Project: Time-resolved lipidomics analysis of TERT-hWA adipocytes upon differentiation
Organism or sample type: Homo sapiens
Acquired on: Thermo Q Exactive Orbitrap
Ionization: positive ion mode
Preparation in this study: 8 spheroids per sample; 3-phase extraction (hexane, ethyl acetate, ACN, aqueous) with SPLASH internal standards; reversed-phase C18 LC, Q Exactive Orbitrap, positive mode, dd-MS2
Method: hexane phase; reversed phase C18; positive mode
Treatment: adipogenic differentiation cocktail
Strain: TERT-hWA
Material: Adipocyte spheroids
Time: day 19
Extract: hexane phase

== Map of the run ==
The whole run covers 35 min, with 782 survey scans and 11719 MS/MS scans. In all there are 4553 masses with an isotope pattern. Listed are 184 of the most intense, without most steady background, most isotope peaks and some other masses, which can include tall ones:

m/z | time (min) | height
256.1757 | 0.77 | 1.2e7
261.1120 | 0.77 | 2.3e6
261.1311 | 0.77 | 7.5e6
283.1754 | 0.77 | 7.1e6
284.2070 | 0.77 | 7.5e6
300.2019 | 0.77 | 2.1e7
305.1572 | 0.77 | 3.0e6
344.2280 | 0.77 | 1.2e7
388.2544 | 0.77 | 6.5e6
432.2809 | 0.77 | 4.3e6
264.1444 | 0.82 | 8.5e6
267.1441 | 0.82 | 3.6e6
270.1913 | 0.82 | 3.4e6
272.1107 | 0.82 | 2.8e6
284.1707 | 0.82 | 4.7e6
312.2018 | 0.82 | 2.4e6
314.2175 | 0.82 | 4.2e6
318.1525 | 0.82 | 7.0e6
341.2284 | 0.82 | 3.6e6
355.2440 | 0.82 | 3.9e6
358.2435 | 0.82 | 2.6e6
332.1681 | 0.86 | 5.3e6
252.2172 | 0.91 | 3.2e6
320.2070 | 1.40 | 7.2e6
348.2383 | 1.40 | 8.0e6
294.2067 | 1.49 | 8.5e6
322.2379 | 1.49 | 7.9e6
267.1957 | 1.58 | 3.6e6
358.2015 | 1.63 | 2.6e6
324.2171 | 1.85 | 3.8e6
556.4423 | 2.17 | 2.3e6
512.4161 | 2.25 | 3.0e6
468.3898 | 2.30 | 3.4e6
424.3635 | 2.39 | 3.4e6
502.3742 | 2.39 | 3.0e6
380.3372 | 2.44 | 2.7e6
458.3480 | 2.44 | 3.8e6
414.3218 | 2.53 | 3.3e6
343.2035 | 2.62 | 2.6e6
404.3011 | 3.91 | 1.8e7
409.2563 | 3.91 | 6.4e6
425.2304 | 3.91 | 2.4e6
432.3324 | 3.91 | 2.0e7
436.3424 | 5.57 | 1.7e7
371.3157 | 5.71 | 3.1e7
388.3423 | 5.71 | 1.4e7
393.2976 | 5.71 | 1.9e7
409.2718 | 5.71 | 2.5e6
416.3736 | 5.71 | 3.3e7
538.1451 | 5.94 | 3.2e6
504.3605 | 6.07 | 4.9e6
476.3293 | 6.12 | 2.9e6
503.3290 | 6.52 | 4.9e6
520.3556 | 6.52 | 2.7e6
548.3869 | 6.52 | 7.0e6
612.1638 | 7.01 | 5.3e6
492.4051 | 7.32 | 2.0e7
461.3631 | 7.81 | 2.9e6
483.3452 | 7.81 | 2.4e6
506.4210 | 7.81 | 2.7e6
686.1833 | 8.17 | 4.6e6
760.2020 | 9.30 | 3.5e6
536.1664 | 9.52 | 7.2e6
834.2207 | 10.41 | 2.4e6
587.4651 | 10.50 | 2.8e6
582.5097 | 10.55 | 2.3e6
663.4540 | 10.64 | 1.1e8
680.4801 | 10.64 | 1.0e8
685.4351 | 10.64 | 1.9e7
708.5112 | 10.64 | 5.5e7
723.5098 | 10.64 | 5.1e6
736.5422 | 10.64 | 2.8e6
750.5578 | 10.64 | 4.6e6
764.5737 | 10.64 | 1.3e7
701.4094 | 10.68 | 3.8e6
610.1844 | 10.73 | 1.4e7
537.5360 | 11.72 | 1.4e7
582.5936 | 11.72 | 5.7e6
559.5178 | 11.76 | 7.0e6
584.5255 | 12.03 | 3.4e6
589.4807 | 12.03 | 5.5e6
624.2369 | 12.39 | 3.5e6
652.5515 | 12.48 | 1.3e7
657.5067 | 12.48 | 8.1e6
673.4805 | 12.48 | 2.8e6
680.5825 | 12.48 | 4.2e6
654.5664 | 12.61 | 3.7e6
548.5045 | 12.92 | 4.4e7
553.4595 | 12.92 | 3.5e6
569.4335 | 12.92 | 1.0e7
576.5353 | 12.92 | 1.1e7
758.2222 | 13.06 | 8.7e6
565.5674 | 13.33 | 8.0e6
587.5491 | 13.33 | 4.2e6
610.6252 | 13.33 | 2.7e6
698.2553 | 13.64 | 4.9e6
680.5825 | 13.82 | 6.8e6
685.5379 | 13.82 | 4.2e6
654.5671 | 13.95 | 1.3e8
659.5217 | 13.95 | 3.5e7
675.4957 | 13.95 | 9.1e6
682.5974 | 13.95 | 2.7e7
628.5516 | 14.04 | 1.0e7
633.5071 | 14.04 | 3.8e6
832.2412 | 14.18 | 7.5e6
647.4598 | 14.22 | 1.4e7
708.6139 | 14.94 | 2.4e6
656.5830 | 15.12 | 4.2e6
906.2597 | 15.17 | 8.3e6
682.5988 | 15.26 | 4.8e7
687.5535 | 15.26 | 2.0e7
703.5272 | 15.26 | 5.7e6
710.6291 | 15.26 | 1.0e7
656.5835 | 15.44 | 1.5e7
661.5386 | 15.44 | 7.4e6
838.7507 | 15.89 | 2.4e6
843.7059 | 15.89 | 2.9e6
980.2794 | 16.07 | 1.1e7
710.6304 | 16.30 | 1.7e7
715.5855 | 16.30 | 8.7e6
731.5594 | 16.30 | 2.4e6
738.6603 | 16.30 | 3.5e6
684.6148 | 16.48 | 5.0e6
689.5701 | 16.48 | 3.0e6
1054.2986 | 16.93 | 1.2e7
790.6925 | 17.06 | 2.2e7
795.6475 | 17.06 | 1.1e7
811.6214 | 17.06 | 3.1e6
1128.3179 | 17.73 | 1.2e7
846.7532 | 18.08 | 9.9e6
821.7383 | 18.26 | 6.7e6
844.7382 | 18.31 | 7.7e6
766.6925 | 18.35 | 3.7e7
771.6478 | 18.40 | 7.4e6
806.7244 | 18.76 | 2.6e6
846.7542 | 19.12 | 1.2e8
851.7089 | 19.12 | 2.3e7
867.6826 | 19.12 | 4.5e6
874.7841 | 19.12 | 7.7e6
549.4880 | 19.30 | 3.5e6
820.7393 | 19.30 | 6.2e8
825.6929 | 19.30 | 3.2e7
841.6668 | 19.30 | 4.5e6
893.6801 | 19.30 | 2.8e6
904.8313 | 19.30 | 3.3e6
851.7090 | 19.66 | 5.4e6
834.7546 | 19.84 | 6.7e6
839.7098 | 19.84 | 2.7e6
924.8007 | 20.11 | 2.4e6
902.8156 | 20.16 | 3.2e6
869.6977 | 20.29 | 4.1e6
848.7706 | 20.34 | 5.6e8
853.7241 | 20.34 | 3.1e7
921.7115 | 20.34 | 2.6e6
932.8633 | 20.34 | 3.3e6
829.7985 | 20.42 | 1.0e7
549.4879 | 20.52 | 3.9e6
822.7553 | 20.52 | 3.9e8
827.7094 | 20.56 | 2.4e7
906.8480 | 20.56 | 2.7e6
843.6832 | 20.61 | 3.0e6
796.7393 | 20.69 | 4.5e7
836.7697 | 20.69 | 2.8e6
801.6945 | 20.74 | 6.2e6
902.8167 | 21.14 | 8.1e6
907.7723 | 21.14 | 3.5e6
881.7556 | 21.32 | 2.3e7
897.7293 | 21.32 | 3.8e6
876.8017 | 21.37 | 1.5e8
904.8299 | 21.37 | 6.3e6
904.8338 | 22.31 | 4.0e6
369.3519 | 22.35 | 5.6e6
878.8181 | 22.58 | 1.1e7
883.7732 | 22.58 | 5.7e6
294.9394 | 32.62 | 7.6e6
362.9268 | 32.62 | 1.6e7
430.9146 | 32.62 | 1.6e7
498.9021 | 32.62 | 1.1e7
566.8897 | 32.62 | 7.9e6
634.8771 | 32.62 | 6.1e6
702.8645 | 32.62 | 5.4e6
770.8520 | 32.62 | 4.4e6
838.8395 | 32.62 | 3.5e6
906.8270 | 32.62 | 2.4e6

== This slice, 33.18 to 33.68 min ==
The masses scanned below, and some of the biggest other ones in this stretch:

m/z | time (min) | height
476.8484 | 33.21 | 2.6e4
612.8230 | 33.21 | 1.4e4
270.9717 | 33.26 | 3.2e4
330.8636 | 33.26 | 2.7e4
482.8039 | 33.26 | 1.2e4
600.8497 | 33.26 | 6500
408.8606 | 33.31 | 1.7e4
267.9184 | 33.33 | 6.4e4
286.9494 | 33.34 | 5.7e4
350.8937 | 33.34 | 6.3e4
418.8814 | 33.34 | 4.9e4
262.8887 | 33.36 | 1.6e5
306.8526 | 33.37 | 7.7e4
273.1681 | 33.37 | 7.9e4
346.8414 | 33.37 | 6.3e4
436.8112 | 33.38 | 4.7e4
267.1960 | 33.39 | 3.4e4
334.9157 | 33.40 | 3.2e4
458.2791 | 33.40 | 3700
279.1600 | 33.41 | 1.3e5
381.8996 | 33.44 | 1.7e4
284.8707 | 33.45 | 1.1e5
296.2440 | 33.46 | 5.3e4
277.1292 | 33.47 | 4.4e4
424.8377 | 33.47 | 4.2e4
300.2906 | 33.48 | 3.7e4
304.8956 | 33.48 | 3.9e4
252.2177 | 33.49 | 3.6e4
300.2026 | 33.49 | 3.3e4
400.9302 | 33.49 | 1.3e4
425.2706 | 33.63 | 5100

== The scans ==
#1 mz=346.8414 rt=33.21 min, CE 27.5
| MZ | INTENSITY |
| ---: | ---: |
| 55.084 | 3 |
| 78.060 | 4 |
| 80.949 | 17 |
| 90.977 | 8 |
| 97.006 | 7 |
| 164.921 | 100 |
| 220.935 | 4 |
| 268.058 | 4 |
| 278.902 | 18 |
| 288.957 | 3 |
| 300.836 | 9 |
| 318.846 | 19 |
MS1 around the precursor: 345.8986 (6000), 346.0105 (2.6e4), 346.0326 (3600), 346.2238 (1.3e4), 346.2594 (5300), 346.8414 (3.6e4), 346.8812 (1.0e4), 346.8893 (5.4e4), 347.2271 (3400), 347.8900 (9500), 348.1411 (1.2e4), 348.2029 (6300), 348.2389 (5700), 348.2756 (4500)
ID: Likely inorganic or metal-containing ion. Confidence 0.80. The spectrum may be mixed.

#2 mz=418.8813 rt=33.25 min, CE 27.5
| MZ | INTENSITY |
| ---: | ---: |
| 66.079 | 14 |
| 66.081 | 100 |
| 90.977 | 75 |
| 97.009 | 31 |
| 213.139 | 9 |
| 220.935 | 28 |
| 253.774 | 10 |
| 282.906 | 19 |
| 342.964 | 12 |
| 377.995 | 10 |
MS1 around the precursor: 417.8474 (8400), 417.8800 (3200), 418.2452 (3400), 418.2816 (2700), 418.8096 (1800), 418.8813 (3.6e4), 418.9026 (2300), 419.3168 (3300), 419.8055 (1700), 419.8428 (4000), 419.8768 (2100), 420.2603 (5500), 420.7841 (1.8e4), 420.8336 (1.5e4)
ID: Likely inorganic or metal-containing ion. This scan alone may not settle the call. Confidence 0.78.

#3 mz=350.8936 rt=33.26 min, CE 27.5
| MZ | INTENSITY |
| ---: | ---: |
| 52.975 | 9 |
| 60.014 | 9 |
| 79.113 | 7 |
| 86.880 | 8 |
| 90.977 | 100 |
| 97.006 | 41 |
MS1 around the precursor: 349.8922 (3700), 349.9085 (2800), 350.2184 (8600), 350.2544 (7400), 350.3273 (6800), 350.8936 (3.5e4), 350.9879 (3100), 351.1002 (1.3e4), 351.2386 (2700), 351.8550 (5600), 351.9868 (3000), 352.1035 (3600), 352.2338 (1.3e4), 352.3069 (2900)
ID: Likely inorganic or metal-containing ion. This scan alone may not settle the call. Confidence 0.78.

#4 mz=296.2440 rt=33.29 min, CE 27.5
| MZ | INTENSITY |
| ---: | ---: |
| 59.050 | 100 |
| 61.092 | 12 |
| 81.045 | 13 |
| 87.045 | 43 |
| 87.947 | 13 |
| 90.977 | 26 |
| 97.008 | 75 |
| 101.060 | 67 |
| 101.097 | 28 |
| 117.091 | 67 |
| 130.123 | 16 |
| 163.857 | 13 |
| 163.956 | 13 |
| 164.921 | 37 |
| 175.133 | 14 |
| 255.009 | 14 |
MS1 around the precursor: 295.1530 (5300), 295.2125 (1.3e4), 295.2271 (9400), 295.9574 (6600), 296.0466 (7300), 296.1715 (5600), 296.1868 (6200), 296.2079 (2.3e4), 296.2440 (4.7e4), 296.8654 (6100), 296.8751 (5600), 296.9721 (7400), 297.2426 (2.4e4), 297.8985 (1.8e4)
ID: Best ion formula, uncertain: C14H34NO5+. The call may need more than this one scan. Confidence 0.73. The spectrum may be mixed.
Assigned peaks: 59.050 C3H7O+; 87.045 C4H7O2+; 101.060 C5H9O2+; 101.097 C6H13O+; 117.091 C6H13O2+
Chance of each structure for C14H30O5 [M+NH4]+: 1-[2-[2-[2-(2-ethoxyethoxy)ethoxy]ethoxy]ethoxy]butane, CCCCOCCOCCOCCOCCOCC (31%); none of these (69%)

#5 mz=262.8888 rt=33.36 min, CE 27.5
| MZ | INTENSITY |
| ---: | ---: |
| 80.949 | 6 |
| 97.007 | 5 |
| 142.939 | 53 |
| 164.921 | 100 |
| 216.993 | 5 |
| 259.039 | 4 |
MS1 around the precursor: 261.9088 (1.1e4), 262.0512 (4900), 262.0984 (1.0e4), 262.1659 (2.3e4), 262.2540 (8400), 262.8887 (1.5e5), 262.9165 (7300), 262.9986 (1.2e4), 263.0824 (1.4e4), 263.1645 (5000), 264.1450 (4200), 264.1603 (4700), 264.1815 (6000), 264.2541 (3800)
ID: Likely inorganic or metal-containing ion. Confidence 0.80.

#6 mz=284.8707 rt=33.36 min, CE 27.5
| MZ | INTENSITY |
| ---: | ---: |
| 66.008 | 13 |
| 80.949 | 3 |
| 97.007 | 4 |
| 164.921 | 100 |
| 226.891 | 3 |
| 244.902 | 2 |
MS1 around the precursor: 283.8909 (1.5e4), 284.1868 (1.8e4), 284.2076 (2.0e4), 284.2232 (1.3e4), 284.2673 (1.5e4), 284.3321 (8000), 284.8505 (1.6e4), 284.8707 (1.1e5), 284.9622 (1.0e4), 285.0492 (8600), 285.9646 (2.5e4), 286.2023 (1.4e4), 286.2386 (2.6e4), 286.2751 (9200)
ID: Likely inorganic or metal-containing ion. Confidence 0.80.

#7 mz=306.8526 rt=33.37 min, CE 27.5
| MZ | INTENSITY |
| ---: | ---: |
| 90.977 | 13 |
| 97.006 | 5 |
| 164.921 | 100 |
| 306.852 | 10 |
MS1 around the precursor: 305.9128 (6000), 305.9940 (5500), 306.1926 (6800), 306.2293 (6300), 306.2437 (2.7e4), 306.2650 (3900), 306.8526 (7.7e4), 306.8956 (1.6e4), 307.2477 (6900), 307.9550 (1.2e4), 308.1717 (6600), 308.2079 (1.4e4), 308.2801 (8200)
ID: Likely inorganic or metal-containing ion. Confidence 0.80.

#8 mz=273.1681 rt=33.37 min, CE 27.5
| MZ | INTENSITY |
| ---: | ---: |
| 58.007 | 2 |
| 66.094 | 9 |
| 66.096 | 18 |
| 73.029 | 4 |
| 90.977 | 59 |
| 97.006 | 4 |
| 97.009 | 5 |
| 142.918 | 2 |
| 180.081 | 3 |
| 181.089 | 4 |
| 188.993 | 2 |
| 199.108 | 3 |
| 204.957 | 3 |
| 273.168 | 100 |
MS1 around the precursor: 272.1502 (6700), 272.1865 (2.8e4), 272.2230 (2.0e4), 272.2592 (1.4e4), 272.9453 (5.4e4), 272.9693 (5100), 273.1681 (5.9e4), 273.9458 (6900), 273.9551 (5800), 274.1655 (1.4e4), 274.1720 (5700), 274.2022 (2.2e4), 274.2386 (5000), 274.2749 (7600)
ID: Likely inorganic or metal-containing ion. This scan alone may not settle the call. Confidence 0.78. The spectrum may be mixed.

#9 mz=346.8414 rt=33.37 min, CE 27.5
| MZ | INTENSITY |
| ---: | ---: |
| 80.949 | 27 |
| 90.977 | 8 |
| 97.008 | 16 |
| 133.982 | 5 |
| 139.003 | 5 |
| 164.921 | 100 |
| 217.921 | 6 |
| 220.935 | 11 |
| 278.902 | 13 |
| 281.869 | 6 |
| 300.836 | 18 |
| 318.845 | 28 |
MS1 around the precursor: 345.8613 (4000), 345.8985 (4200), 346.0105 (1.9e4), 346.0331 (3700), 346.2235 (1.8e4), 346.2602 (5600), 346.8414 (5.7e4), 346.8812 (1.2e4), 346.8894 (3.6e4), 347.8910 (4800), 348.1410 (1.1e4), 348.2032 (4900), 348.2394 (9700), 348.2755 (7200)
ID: Likely inorganic or metal-containing ion. Confidence 0.80.

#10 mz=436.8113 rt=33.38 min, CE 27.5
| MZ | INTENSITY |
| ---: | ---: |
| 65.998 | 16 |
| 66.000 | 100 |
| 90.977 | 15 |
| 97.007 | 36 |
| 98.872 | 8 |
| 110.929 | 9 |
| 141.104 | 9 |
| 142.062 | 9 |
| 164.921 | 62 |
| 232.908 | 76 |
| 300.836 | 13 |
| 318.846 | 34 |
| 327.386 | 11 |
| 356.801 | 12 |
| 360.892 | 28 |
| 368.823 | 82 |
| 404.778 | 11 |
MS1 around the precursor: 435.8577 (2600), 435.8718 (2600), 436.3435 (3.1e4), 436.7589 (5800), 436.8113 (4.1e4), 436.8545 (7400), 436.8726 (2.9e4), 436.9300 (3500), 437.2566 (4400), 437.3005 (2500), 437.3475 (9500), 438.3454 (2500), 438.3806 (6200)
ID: Likely inorganic or metal-containing ion. Confidence 0.80. The spectrum may be mixed.

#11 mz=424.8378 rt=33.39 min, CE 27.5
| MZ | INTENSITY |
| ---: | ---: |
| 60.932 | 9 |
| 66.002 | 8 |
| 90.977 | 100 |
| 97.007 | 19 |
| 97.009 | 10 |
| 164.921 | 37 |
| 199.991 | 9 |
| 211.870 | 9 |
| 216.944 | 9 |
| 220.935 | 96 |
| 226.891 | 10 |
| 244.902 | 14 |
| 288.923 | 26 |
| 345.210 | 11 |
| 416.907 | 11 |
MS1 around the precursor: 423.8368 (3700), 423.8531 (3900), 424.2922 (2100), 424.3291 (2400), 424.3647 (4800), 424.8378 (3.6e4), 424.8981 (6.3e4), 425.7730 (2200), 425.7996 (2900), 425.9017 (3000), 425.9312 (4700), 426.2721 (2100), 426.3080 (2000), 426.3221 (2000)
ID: Likely inorganic or metal-containing ion. Confidence 0.80. The spectrum may be mixed.

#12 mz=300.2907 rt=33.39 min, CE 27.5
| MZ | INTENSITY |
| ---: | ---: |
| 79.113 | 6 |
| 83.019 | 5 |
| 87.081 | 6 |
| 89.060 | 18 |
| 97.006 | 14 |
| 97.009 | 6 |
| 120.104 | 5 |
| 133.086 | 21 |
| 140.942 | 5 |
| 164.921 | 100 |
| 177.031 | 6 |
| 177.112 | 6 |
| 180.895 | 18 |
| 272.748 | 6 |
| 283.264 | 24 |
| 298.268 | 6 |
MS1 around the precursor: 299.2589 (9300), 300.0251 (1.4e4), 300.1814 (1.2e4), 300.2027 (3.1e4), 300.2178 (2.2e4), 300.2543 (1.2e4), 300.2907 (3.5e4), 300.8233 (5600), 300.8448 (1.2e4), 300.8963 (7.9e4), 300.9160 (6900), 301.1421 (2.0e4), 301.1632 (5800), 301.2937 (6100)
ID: Best ion formula, uncertain: C18H38NO2+. Some main peaks are unassigned, so the spectrum may be mixed. The spectrum may be mixed.

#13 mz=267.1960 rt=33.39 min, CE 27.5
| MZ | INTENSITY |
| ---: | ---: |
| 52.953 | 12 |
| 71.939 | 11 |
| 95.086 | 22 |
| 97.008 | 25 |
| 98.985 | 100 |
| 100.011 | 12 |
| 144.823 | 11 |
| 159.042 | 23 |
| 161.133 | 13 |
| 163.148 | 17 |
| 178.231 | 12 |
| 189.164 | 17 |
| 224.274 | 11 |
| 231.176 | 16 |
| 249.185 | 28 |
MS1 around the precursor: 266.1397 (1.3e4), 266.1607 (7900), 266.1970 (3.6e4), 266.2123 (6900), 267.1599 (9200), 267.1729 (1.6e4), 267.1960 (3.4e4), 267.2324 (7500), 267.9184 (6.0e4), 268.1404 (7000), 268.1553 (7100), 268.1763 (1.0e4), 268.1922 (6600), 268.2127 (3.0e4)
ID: Best ion formula, uncertain: C16H27O3+. This scan alone may not settle the call. Some main peaks are unassigned, so the spectrum may be mixed. The spectrum may be mixed.

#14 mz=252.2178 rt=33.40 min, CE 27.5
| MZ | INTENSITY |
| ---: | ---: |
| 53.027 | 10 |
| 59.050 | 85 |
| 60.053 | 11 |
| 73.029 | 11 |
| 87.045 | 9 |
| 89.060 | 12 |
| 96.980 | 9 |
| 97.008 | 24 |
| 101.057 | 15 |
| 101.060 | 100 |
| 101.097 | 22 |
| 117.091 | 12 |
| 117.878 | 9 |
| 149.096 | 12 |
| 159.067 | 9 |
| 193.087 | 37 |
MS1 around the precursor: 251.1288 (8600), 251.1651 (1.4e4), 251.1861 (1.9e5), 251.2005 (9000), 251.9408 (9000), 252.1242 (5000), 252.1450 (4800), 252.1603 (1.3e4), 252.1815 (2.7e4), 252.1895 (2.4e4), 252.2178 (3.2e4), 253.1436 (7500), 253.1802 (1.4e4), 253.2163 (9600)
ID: Formula: undetermined. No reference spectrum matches. The spectrum may be mixed.

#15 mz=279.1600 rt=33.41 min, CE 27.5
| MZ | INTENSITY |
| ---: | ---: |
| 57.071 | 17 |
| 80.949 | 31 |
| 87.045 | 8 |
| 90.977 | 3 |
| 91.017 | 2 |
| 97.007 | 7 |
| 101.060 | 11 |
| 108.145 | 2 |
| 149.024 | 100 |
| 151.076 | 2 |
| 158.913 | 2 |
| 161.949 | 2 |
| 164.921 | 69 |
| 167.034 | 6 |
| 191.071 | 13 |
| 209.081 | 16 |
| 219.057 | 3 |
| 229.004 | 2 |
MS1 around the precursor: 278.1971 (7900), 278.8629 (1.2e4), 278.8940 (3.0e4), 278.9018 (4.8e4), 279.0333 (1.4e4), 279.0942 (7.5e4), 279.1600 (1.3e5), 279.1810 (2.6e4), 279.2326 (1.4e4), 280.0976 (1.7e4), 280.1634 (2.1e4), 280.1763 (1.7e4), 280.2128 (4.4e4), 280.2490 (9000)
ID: Best ion formula, uncertain: C16H23O4+. This scan alone may not settle the call. Confidence 0.83. The spectrum may be mixed.
Assigned peaks: 57.071 C4H9+; 87.045 C4H7O2+; 101.060 C5H9O2+; 149.024 C8H5O3+; 167.034 C8H7O4+; 191.071 C11H11O3+; 209.081 C11H13O4+

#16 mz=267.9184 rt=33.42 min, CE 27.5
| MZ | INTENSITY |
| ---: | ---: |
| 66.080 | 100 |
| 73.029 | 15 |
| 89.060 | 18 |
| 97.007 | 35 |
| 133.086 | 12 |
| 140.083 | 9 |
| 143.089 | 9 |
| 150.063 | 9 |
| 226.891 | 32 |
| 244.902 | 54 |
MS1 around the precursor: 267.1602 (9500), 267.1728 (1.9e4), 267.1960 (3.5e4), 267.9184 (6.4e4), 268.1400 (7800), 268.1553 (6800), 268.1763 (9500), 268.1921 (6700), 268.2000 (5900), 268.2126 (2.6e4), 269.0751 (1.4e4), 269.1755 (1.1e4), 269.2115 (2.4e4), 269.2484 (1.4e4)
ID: Likely inorganic or metal-containing ion. This scan alone may not settle the call. Confidence 0.78. The spectrum may be mixed.

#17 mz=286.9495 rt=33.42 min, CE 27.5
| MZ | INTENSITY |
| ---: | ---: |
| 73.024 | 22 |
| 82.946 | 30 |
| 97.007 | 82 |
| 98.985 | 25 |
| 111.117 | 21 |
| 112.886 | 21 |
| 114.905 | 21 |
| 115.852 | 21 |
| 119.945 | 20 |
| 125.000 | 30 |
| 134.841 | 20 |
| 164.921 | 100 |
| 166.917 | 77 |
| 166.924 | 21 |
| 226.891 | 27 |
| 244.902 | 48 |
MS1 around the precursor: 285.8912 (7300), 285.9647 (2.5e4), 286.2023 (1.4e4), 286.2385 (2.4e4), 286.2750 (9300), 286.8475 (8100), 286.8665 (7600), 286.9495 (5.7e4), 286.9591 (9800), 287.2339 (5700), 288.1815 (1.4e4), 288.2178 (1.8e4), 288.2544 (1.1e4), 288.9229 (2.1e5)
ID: Likely inorganic or metal-containing ion. Confidence 0.80.

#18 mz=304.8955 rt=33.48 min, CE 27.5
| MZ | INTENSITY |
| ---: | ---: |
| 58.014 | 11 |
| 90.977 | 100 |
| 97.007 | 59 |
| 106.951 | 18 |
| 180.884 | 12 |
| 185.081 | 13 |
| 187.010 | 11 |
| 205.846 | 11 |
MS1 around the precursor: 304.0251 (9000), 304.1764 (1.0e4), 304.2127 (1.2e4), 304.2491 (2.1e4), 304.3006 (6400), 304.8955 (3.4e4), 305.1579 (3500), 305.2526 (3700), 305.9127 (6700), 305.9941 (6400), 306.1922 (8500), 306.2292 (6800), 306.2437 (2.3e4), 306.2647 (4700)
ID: Likely inorganic or metal-containing ion. This scan alone may not settle the call. Confidence 0.78.

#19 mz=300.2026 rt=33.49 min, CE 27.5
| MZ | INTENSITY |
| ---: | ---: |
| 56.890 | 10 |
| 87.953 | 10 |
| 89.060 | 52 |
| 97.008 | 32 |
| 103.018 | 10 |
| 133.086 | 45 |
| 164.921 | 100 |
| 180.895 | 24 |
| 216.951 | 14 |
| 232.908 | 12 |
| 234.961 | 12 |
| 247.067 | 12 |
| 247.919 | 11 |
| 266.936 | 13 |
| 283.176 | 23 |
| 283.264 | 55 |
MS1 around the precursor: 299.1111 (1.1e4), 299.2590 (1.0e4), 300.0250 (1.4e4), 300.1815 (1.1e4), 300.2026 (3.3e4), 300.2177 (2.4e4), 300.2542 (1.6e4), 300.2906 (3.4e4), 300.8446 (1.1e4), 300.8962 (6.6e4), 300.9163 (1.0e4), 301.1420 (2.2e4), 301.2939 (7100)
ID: Best ion formula, uncertain: C12H30NO7+. The call may need more than this one scan. Some main peaks are unassigned, so the spectrum may be mixed. The spectrum may be mixed.

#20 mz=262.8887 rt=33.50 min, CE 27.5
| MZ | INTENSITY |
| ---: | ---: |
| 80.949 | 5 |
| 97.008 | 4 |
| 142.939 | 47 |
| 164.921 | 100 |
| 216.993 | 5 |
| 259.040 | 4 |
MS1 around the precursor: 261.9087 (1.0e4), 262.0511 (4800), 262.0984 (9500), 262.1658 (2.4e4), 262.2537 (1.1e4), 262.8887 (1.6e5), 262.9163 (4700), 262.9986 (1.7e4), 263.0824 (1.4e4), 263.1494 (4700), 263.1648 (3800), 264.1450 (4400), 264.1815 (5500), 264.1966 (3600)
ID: Likely inorganic or metal-containing ion. Confidence 0.80.

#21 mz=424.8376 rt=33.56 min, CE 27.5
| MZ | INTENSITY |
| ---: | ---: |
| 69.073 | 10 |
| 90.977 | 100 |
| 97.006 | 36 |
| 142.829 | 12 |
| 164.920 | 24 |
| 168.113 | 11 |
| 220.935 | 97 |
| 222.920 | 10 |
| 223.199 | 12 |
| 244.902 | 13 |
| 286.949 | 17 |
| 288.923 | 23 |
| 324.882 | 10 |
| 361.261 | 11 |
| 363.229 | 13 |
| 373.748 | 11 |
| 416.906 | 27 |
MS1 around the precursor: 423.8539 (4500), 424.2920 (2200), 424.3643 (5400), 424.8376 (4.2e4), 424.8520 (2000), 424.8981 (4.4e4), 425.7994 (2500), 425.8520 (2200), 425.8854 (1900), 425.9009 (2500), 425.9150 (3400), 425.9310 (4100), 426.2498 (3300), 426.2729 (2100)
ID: Likely inorganic or metal-containing ion. Confidence 0.80. The spectrum may be mixed.

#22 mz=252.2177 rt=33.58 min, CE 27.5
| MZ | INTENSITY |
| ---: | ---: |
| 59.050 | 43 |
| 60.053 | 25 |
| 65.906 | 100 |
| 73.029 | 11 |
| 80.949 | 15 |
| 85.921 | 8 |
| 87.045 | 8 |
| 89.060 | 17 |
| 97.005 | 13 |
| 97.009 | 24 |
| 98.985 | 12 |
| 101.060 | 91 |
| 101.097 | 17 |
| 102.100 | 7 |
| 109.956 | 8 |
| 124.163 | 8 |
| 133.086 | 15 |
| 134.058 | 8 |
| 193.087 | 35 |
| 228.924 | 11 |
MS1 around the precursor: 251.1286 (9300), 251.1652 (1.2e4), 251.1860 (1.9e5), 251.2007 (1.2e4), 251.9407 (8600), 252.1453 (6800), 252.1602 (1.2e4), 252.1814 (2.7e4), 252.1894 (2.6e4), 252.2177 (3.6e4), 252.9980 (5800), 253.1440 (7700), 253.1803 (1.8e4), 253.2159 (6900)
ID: Formula: undetermined. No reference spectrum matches. The spectrum may be mixed.

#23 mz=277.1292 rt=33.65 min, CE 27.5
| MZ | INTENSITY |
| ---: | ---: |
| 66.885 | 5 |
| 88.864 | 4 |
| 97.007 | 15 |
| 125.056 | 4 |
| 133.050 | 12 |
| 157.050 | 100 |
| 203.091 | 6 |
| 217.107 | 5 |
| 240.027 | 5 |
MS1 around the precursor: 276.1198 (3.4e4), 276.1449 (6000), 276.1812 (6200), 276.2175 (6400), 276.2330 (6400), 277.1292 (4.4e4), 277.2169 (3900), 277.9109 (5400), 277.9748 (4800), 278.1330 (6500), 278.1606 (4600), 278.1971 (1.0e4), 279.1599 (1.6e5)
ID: [M+H]+ of C12H20O7, probably Triethyl citrate, CCOC(=O)CC(O)(CC(=O)OCC)C(=O)OCC. Confidence 0.84. Likely class: Carboxylic acids and derivatives.
Assigned peaks: 133.050 C5H9O4+; 157.050 C7H9O4+; 203.091 C9H15O5+
Chance of each structure for C12H20O7 [M+H]+: Triethyl citrate, CCOC(=O)CC(O)(CC(=O)OCC)C(=O)OCC (84%); none of these (16%)

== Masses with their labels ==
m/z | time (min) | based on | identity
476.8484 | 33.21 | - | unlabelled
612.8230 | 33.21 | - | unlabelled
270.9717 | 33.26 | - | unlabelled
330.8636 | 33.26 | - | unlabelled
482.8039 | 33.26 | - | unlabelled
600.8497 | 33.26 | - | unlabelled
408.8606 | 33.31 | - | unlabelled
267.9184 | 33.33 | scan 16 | probably an inorganic or metal-containing ion
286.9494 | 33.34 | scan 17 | probably an inorganic or metal-containing ion
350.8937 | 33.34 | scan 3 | probably an inorganic or metal-containing ion
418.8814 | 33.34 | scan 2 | probably an inorganic or metal-containing ion
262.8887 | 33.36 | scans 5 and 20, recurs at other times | probably an inorganic or metal-containing ion (perhaps background, or a peak's tail)
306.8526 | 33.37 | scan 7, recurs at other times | probably an inorganic or metal-containing ion (perhaps background, or a peak's tail)
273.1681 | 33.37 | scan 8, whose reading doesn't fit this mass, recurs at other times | unlabelled (perhaps background, or a peak's tail)
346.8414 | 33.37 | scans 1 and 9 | probably an inorganic or metal-containing ion
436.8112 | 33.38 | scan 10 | probably an inorganic or metal-containing ion
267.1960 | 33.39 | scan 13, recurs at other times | tentatively C16H27O3+ (the spectrum may be mixed) (perhaps background, or a peak's tail)
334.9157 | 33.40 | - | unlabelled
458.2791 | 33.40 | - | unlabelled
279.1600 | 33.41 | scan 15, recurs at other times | tentatively C16H23O4+ (the spectrum may be mixed) (perhaps background, or a peak's tail)
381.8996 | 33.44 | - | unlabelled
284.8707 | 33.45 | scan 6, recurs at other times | probably an inorganic or metal-containing ion (perhaps background, or a peak's tail)
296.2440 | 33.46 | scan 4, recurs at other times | tentatively C14H34NO5+ (the spectrum may be mixed) (perhaps background, or a peak's tail)
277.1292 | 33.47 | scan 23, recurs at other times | likely Triethyl citrate, C12H20O7 [M+H]+, usually a lab contaminant (perhaps background, or a peak's tail)
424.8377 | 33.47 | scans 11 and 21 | probably an inorganic or metal-containing ion
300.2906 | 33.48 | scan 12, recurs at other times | tentatively C18H38NO2+ (the spectrum may be mixed) (perhaps background, or a peak's tail)
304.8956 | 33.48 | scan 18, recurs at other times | probably an inorganic or metal-containing ion (perhaps background, or a peak's tail)
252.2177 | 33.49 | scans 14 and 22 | unlabelled
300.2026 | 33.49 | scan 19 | tentatively C12H30NO7+ (the spectrum may be mixed)
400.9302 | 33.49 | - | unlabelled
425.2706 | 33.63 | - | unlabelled